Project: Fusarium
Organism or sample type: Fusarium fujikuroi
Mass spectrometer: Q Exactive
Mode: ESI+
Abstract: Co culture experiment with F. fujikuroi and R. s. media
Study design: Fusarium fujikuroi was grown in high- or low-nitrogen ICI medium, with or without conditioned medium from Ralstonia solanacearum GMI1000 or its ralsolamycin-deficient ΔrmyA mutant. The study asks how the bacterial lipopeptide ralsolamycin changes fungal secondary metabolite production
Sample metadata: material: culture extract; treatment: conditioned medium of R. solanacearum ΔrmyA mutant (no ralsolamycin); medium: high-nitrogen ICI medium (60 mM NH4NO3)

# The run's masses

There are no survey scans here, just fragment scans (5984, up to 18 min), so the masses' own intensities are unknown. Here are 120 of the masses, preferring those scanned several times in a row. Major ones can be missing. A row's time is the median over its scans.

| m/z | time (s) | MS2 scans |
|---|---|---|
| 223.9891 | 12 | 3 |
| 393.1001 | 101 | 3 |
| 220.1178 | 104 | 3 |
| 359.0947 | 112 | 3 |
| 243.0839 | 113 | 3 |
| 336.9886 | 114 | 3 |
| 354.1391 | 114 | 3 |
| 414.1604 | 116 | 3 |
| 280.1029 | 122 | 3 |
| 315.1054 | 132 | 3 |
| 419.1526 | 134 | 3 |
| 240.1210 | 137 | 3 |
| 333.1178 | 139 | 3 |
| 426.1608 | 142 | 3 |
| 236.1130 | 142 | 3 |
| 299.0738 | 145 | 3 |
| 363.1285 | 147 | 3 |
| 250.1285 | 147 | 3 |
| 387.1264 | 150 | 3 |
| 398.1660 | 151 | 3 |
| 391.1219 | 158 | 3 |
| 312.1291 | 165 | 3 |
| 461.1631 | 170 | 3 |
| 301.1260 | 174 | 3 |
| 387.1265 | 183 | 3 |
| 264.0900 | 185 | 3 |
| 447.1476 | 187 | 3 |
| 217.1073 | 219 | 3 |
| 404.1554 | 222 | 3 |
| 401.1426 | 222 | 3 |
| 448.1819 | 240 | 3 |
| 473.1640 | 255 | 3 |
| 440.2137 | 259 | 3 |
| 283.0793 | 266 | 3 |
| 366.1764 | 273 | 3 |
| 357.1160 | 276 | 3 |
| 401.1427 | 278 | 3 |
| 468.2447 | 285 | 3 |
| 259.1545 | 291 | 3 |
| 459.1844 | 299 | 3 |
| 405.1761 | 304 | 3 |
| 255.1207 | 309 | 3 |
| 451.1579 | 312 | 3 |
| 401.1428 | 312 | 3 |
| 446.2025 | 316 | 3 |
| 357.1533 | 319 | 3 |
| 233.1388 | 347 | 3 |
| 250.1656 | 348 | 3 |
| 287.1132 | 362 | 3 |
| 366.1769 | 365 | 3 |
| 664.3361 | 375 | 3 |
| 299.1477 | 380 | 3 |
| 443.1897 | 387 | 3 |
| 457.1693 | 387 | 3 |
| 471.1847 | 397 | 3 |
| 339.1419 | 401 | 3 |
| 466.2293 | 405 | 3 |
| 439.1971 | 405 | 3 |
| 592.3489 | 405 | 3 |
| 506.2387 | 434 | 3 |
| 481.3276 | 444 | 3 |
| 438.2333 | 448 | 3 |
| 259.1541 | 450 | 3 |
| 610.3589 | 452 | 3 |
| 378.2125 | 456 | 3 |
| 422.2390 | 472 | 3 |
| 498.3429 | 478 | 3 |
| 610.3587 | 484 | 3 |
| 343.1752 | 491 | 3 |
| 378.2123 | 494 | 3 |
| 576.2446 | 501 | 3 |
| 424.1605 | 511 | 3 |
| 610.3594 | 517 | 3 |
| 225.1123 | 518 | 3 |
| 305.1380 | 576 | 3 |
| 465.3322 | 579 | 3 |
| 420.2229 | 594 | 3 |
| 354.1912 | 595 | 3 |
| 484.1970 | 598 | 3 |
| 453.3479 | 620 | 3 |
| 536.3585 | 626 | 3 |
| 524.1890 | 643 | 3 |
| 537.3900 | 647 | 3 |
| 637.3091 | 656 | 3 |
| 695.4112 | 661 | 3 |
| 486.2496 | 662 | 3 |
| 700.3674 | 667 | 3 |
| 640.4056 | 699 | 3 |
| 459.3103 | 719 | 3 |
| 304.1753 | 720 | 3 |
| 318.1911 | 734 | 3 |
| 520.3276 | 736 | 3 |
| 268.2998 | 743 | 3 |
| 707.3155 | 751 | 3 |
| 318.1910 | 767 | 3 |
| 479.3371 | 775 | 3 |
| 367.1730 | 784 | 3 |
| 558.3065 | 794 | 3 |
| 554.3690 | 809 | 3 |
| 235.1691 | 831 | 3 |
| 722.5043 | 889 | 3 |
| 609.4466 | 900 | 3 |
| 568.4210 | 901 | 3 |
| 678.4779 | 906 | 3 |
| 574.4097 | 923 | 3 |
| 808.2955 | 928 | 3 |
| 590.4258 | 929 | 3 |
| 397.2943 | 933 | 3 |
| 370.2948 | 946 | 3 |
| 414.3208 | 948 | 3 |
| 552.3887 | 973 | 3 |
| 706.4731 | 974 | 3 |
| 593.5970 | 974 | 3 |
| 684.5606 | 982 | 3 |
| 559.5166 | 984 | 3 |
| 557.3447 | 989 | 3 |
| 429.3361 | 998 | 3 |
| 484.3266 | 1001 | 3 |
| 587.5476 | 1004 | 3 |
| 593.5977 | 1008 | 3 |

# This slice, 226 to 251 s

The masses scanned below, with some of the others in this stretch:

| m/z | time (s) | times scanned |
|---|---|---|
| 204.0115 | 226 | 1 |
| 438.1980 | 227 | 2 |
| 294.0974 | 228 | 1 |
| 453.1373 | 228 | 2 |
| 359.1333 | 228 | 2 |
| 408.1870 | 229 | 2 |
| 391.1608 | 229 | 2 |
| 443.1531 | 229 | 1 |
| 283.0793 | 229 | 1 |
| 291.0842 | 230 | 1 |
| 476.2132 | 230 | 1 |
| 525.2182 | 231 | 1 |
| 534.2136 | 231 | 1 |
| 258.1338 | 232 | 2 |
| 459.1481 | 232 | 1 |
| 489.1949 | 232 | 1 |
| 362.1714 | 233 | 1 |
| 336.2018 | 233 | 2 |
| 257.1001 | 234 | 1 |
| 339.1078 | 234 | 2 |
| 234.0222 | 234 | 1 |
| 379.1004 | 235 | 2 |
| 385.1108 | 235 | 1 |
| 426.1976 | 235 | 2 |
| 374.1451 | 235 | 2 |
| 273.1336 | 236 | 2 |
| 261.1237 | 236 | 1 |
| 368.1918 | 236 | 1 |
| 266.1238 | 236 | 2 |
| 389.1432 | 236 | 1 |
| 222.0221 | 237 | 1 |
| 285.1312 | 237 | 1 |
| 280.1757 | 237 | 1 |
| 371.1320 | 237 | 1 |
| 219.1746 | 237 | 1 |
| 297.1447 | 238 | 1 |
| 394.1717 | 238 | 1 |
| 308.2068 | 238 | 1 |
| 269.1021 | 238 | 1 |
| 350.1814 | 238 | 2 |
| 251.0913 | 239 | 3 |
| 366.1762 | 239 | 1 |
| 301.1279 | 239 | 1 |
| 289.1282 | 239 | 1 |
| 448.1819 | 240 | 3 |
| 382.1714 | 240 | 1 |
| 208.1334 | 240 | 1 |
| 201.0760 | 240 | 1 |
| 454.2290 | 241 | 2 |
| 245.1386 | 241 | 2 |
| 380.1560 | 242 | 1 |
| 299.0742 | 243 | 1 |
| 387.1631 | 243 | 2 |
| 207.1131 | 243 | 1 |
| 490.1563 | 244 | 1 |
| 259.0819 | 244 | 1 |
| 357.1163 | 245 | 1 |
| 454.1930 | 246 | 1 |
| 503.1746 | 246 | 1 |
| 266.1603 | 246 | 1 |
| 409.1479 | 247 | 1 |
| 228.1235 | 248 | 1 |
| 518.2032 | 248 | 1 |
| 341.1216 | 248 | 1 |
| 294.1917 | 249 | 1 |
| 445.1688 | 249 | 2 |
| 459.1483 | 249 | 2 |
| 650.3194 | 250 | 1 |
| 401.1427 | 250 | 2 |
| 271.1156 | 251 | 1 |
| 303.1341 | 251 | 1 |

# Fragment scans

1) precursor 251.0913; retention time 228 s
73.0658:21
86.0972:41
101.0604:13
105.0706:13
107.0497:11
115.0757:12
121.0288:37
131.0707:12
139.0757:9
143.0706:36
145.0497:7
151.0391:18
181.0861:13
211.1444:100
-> By mass alone: 105.0706 C8H9+, 101.0604 C5H9O2+, 86.0972 C5H12N+, 73.0658 C4H9O+. Commonly read as 86.0972 (leucine or isoleucine immonium), though other structures fit. No formula scored well. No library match.

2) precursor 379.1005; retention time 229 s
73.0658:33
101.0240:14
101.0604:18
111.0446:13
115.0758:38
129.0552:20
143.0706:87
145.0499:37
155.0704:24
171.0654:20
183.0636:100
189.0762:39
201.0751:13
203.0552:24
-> By mass alone: 101.0604 C5H9O2+, 101.0240 C4H5O3+, 73.0658 C4H9O+. Candidate ion formulas, none certain: C16H20NaO9+ 0.19. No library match.

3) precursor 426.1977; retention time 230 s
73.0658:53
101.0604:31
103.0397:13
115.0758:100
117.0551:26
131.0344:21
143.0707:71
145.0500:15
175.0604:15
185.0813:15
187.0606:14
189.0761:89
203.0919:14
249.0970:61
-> By mass alone: 117.0551 C5H9O3+, 103.0397 C4H7O3+, 101.0604 C5H9O2+, 73.0658 C4H9O+. No formula scored well. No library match.

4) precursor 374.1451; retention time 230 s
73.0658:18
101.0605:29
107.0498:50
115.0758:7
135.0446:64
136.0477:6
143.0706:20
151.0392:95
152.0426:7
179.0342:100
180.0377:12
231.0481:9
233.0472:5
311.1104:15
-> By mass alone: 101.0605 C5H9O2+, 73.0658 C4H9O+. Candidate ion formulas, none certain: C13H26N3NaO6P+ 0.16. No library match.

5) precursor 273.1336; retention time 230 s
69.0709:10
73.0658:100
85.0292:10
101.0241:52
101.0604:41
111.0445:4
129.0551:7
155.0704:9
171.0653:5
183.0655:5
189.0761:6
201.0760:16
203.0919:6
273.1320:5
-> Candidate ion formulas, none certain: C13H21O6+ 0.80. If right, neutral C13H20O6, [M+H]+. Under C13H21O6+: fragments: 203.0919 C9H15O5+, 201.0760 C9H13O5+, 189.0761 C8H13O5+, 183.0655 C9H11O4+, 171.0653 C8H11O4+, 155.0704 C8H11O3+, 129.0551 C6H9O3+, 111.0445 C6H7O2+, 101.0604 C5H9O2+, 101.0241 C4H5O3+, 85.0292 C4H5O2+, 73.0658 C4H9O+, 69.0709 C5H9+. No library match.

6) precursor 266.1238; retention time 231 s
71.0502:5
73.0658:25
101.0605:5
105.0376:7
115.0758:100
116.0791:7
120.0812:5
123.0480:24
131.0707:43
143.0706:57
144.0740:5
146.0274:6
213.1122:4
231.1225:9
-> Tentative composition C10H20NO7+.
Annotated peaks:
m/z 71.0502 C4H7O+
m/z 73.0658 C4H9O+
m/z 101.0605 C5H9O2+
m/z 115.0758 C6H11O2+
m/z 131.0707 C6H11O3+

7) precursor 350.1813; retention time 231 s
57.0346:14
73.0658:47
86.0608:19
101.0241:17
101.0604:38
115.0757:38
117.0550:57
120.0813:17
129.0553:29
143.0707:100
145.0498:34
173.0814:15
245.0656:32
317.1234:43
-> Candidate ion formulas, none certain: C15H28NO8+ 0.60. Under C15H28NO8+: fragment formulas: 173.0814 C8H13O4+, 145.0498 C6H9O4+, 129.0553 C6H9O3+, 117.0550 C5H9O3+, 115.0757 C6H11O2+, 101.0604 C5H9O2+, 101.0241 C4H5O3+, 73.0658 C4H9O+, 57.0346 C3H5O+. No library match.

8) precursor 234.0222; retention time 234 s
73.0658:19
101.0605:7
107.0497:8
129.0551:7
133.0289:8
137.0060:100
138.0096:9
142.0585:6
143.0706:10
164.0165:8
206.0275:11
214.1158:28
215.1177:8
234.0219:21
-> Losses from the precursor: CO to 206.0275. Candidate ion formulas, none certain: C11H8NO3S+ 0.43. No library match.

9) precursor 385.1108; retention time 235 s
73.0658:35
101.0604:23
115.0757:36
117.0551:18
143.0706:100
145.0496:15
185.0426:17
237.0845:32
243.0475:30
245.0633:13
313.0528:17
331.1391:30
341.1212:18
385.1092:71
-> Losses from the precursor: CO2 to 341.1212. By mass alone: 117.0551 C5H9O3+, 101.0604 C5H9O2+, 73.0658 C4H9O+. No formula scored well. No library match.

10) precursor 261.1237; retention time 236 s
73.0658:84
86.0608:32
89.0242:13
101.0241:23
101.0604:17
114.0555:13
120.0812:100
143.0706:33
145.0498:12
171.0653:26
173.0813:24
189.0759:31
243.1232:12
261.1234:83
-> C14H17N2O3+; most likely C14H16N2O3 as [M+H]+. No structure assigned. Class: Carboxylic acids and derivatives.
Ranked candidates for C14H16N2O3 [M+H]+:
13% cyclo(Phe-4-Hyp), O=C1C(Cc2ccccc2)N=C(O)C2CC(O)CN12
13% cyclo(-L-Phe-D-6-Hyp), O=C1C(Cc2ccccc2)N=C(O)C2(O)CCCN12
74% not listed
Annotated peaks:
m/z 73.0658 C4H9O+
m/z 86.0608 C4H8NO+
m/z 89.0242 C3H5O3+
m/z 101.0241 C4H5O3+
m/z 101.0604 C5H9O2+
m/z 114.0555 C5H8NO2+
m/z 120.0812 C8H10N+
m/z 261.1234 C14H17N2O3+ precursor

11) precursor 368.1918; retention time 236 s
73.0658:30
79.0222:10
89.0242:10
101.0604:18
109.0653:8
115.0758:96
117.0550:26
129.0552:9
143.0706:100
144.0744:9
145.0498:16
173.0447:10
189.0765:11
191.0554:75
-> By mass alone: 117.0550 C5H9O3+, 101.0604 C5H9O2+, 89.0242 C3H5O3+, 73.0658 C4H9O+. No formula scored well. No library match.

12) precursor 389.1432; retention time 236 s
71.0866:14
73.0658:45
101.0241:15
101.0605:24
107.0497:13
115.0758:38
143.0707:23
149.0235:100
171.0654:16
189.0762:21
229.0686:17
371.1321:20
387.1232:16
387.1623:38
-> By mass alone: 101.0605 C5H9O2+, 101.0241 C4H5O3+, 73.0658 C4H9O+, 71.0866 C5H11+. No formula scored well. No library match.

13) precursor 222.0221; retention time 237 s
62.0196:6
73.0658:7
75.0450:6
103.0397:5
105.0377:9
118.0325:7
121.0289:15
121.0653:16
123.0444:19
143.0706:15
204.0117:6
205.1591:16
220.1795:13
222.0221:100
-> Losses from the precursor: H2O to 204.0117. No formula scored well. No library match.

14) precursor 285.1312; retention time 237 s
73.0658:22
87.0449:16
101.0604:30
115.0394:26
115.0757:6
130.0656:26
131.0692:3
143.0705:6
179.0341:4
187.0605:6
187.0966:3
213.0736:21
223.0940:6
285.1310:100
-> By mass alone: 130.0656 C9H8N+, 115.0394 C5H7O3+, 101.0604 C5H9O2+, 87.0449 C4H7O2+, 73.0658 C4H9O+. Commonly read as 130.0656 (indole methylene), though other structures fit. No formula scored well. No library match.

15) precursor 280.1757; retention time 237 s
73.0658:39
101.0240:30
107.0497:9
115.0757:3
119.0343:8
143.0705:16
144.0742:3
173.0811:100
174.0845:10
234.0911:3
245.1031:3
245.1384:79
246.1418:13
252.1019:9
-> By mass alone: 73.0658 C4H9O+. Candidate ion formulas, none certain: C12H26NO6+ 0.12. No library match.

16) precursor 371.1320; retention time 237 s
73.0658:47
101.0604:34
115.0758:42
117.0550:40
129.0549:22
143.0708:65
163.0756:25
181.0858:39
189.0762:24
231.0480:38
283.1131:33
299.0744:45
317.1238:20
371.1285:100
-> By mass alone: 117.0550 C5H9O3+, 101.0604 C5H9O2+, 73.0658 C4H9O+. No formula scored well. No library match.

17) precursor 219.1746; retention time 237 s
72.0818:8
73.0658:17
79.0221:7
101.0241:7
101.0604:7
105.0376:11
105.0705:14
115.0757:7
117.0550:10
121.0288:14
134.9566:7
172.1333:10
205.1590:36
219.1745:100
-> Tentative composition C15H23O+.

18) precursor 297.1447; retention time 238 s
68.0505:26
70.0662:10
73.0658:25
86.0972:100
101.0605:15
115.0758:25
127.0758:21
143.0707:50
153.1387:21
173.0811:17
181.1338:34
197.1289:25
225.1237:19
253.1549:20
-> Losses from the precursor: CO2 to 253.1549. Candidate ion formulas, none certain: C14H21N2O5+ 0.56. If right, neutral C14H20N2O5, [M+H]+. Under C14H21N2O5+: fragment formulas: 253.1549 C13H21N2O3+, 225.1237 C11H17N2O3+, 197.1289 C10H17N2O2+, 181.1338 C10H17N2O+, 173.0811 C8H13O4+, 153.1387 C9H17N2+, 127.0758 C7H11O2+, 115.0758 C6H11O2+, 101.0605 C5H9O2+, 86.0972 C5H12N+, 73.0658 C4H9O+, 70.0662 C4H8N+, 68.0505 C4H6N+. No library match.

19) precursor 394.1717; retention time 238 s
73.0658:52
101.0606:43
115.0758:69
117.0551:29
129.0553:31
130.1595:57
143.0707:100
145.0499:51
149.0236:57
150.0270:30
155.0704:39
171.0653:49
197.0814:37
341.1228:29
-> Candidate ion formulas, none certain: C16H28NO10+ 0.52. Under C16H28NO10+: assigned product ions: 341.1228 C16H21O8+, 197.0814 C10H13O4+, 171.0653 C8H11O4+, 155.0704 C8H11O3+, 149.0236 C8H5O3+, 145.0499 C6H9O4+, 129.0553 C6H9O3+, 117.0551 C5H9O3+, 115.0758 C6H11O2+, 101.0606 C5H9O2+, 73.0658 C4H9O+. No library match.

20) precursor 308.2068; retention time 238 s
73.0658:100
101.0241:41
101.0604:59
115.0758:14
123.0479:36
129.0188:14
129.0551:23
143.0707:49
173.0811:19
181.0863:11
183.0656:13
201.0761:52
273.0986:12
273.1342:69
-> By mass alone: 101.0604 C5H9O2+, 101.0241 C4H5O3+, 73.0658 C4H9O+. No formula scored well. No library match.

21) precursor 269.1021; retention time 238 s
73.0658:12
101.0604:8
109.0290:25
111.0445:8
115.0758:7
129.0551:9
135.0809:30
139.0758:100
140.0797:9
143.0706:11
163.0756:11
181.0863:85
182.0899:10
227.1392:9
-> Tentative composition C13H17O6+.
Annotated peaks:
m/z 73.0658 C4H9O+
m/z 101.0604 C5H9O2+
m/z 109.0290 C6H5O2+
m/z 111.0445 C6H7O2+
m/z 115.0758 C6H11O2+
m/z 129.0551 C6H9O3+
m/z 135.0809 C9H11O+
m/z 139.0758 C8H11O2+
m/z 163.0756 C10H11O2+
m/z 181.0863 C10H13O3+ (C3H4O3 lost)

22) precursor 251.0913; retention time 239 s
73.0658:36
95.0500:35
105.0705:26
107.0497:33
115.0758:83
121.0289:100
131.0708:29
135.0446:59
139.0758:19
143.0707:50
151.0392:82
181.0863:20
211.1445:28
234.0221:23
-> Formula C13H14O5 ([M+H]+), rings plus double bonds: 7. No structure assigned.
Annotated peaks:
m/z 73.0658 C4H9O+
m/z 95.0500 C6H7O+
m/z 105.0705 C8H9+
m/z 107.0497 C7H7O+
m/z 115.0758 C6H11O2+
m/z 121.0289 C7H5O2+
m/z 131.0708 C6H11O3+
m/z 135.0446 C8H7O2+
m/z 139.0758 C8H11O2+
m/z 151.0392 C8H7O3+
m/z 181.0863 C10H13O3+ (C3H2O2 lost)

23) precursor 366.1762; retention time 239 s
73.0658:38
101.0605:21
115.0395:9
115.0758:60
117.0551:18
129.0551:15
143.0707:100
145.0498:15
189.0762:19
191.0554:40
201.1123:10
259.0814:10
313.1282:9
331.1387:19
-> By mass alone: 117.0551 C5H9O3+, 115.0395 C5H7O3+, 101.0605 C5H9O2+, 73.0658 C4H9O+. No formula scored well. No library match.

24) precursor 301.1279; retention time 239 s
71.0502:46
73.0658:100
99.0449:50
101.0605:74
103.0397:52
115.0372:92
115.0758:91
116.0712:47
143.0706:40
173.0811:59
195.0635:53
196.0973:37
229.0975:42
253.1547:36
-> By mass alone: 116.0712 C5H10NO2+, 103.0397 C4H7O3+, 101.0605 C5H9O2+, 99.0449 C5H7O2+, 73.0658 C4H9O+, 71.0502 C4H7O+. No formula scored well. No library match.

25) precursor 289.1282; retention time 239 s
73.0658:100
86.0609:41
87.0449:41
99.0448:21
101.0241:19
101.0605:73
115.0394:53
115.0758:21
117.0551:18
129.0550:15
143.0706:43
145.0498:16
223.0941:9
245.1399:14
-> Losses from the precursor: CO2 to 245.1399. By mass alone: 117.0551 C5H9O3+, 115.0394 C5H7O3+, 101.0605 C5H9O2+, 101.0241 C4H5O3+, 99.0448 C5H7O2+, 87.0449 C4H7O2+, 86.0609 C4H8NO+, 73.0658 C4H9O+. No formula scored well. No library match.

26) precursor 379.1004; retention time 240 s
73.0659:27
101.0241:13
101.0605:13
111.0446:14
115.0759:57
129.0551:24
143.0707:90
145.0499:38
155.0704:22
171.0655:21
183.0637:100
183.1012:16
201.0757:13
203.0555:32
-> By mass alone: 101.0605 C5H9O2+, 101.0241 C4H5O3+, 73.0659 C4H9O+. Candidate ion formulas, none certain: C16H20NaO9+ 0.18; C12H20N4O8P+ 0.09. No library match.

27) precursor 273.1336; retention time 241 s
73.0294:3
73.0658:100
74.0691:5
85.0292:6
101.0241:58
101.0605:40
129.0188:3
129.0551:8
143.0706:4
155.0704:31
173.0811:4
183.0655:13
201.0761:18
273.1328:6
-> Formula only (level 4): ion C13H21O6+; adduct uncertain.
Annotated peaks:
m/z 73.0658 C4H9O+
m/z 85.0292 C4H5O2+
m/z 101.0241 C4H5O3+
m/z 101.0605 C5H9O2+
m/z 129.0551 C6H9O3+
m/z 155.0704 C8H11O3+
m/z 173.0811 C8H13O4+
m/z 183.0655 C9H11O4+ (C4H10O2 lost)
m/z 201.0761 C9H13O5+ (C4H8O lost)
m/z 273.1328 C13H21O6+ precursor

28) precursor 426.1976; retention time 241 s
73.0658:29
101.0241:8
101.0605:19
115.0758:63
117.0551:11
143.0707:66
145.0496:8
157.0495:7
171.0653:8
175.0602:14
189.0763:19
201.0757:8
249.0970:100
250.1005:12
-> By mass alone: 117.0551 C5H9O3+, 101.0605 C5H9O2+, 101.0241 C4H5O3+, 73.0658 C4H9O+. No formula scored well. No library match.

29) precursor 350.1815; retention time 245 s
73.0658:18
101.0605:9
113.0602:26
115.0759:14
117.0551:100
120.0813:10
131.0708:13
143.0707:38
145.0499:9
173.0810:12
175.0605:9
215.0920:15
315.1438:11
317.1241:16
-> Candidate ion formulas, none certain: C15H28NO8+ 0.59. Under C15H28NO8+: peaks explained: 315.1438 C15H23O7+, 215.0920 C10H15O5+, 175.0605 C7H11O5+, 173.0810 C8H13O4+, 145.0499 C6H9O4+, 131.0708 C6H11O3+, 117.0551 C5H9O3+, 115.0759 C6H11O2+, 113.0602 C6H9O2+, 101.0605 C5H9O2+, 73.0658 C4H9O+. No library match.

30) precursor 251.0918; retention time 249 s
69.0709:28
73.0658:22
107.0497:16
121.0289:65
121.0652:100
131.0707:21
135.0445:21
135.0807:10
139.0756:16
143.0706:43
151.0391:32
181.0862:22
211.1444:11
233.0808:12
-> Tentative composition C13H15O5+.
Annotated peaks:
m/z 69.0709 C5H9+
m/z 73.0658 C4H9O+
m/z 107.0497 C7H7O+
m/z 121.0289 C7H5O2+
m/z 121.0652 C8H9O+
m/z 131.0707 C6H11O3+
m/z 135.0445 C8H7O2+
m/z 135.0807 C9H11O+
m/z 139.0756 C8H11O2+
m/z 151.0391 C8H7O3+
m/z 181.0862 C10H13O3+ (C3H2O2 lost)
m/z 233.0808 C13H13O4+ (H2O lost)

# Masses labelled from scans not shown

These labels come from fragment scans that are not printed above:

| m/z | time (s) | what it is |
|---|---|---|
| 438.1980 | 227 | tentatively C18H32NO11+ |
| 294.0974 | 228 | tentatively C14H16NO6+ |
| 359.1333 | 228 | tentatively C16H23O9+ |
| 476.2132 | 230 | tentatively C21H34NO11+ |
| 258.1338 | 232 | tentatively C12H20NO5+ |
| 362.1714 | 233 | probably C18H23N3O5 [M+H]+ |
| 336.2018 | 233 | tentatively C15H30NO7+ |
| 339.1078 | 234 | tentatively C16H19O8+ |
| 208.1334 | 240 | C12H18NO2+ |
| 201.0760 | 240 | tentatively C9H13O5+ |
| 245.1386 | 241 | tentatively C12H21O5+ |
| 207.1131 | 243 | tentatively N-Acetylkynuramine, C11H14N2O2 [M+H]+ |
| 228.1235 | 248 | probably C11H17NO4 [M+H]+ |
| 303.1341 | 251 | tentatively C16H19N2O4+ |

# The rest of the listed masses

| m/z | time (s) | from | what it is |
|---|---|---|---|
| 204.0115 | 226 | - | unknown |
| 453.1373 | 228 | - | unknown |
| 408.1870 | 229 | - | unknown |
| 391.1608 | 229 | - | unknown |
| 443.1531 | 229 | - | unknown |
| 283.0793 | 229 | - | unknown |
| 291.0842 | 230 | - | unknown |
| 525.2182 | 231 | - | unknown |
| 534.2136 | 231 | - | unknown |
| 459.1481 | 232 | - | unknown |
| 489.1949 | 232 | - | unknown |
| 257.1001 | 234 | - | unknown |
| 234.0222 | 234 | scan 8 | unknown |
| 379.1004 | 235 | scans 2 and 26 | unknown |
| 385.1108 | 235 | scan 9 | unknown |
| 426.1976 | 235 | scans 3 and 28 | unknown |
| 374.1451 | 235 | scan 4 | unknown |
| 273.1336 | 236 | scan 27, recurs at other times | C13H21O6+ (perhaps background, or a peak's tail) |
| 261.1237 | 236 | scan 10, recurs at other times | probably C14H16N2O3 [M+H]+ (perhaps background, or a peak's tail) |
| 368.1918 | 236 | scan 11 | unknown |
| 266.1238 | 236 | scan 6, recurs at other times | tentatively C10H20NO7+ (perhaps background, or a peak's tail) |
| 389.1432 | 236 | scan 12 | unknown |
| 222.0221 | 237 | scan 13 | unknown |
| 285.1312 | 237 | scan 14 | unknown |
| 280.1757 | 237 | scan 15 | unknown |
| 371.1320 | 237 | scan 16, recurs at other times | unknown (perhaps background, or a peak's tail) |
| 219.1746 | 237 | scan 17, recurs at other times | tentatively C15H23O+ (perhaps background, or a peak's tail) |
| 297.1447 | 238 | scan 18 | unknown |
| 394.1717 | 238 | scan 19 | unknown |
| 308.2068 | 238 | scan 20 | unknown |
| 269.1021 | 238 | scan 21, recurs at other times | tentatively C13H17O6+ (perhaps background, or a peak's tail) |
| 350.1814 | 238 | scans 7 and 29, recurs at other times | unknown (perhaps background, or a peak's tail) |
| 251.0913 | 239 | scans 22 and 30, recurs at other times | probably C13H14O5 [M+H]+ (perhaps background, or a peak's tail) |
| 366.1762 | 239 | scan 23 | unknown |
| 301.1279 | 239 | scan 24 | unknown |
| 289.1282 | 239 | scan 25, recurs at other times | unknown (perhaps background, or a peak's tail) |
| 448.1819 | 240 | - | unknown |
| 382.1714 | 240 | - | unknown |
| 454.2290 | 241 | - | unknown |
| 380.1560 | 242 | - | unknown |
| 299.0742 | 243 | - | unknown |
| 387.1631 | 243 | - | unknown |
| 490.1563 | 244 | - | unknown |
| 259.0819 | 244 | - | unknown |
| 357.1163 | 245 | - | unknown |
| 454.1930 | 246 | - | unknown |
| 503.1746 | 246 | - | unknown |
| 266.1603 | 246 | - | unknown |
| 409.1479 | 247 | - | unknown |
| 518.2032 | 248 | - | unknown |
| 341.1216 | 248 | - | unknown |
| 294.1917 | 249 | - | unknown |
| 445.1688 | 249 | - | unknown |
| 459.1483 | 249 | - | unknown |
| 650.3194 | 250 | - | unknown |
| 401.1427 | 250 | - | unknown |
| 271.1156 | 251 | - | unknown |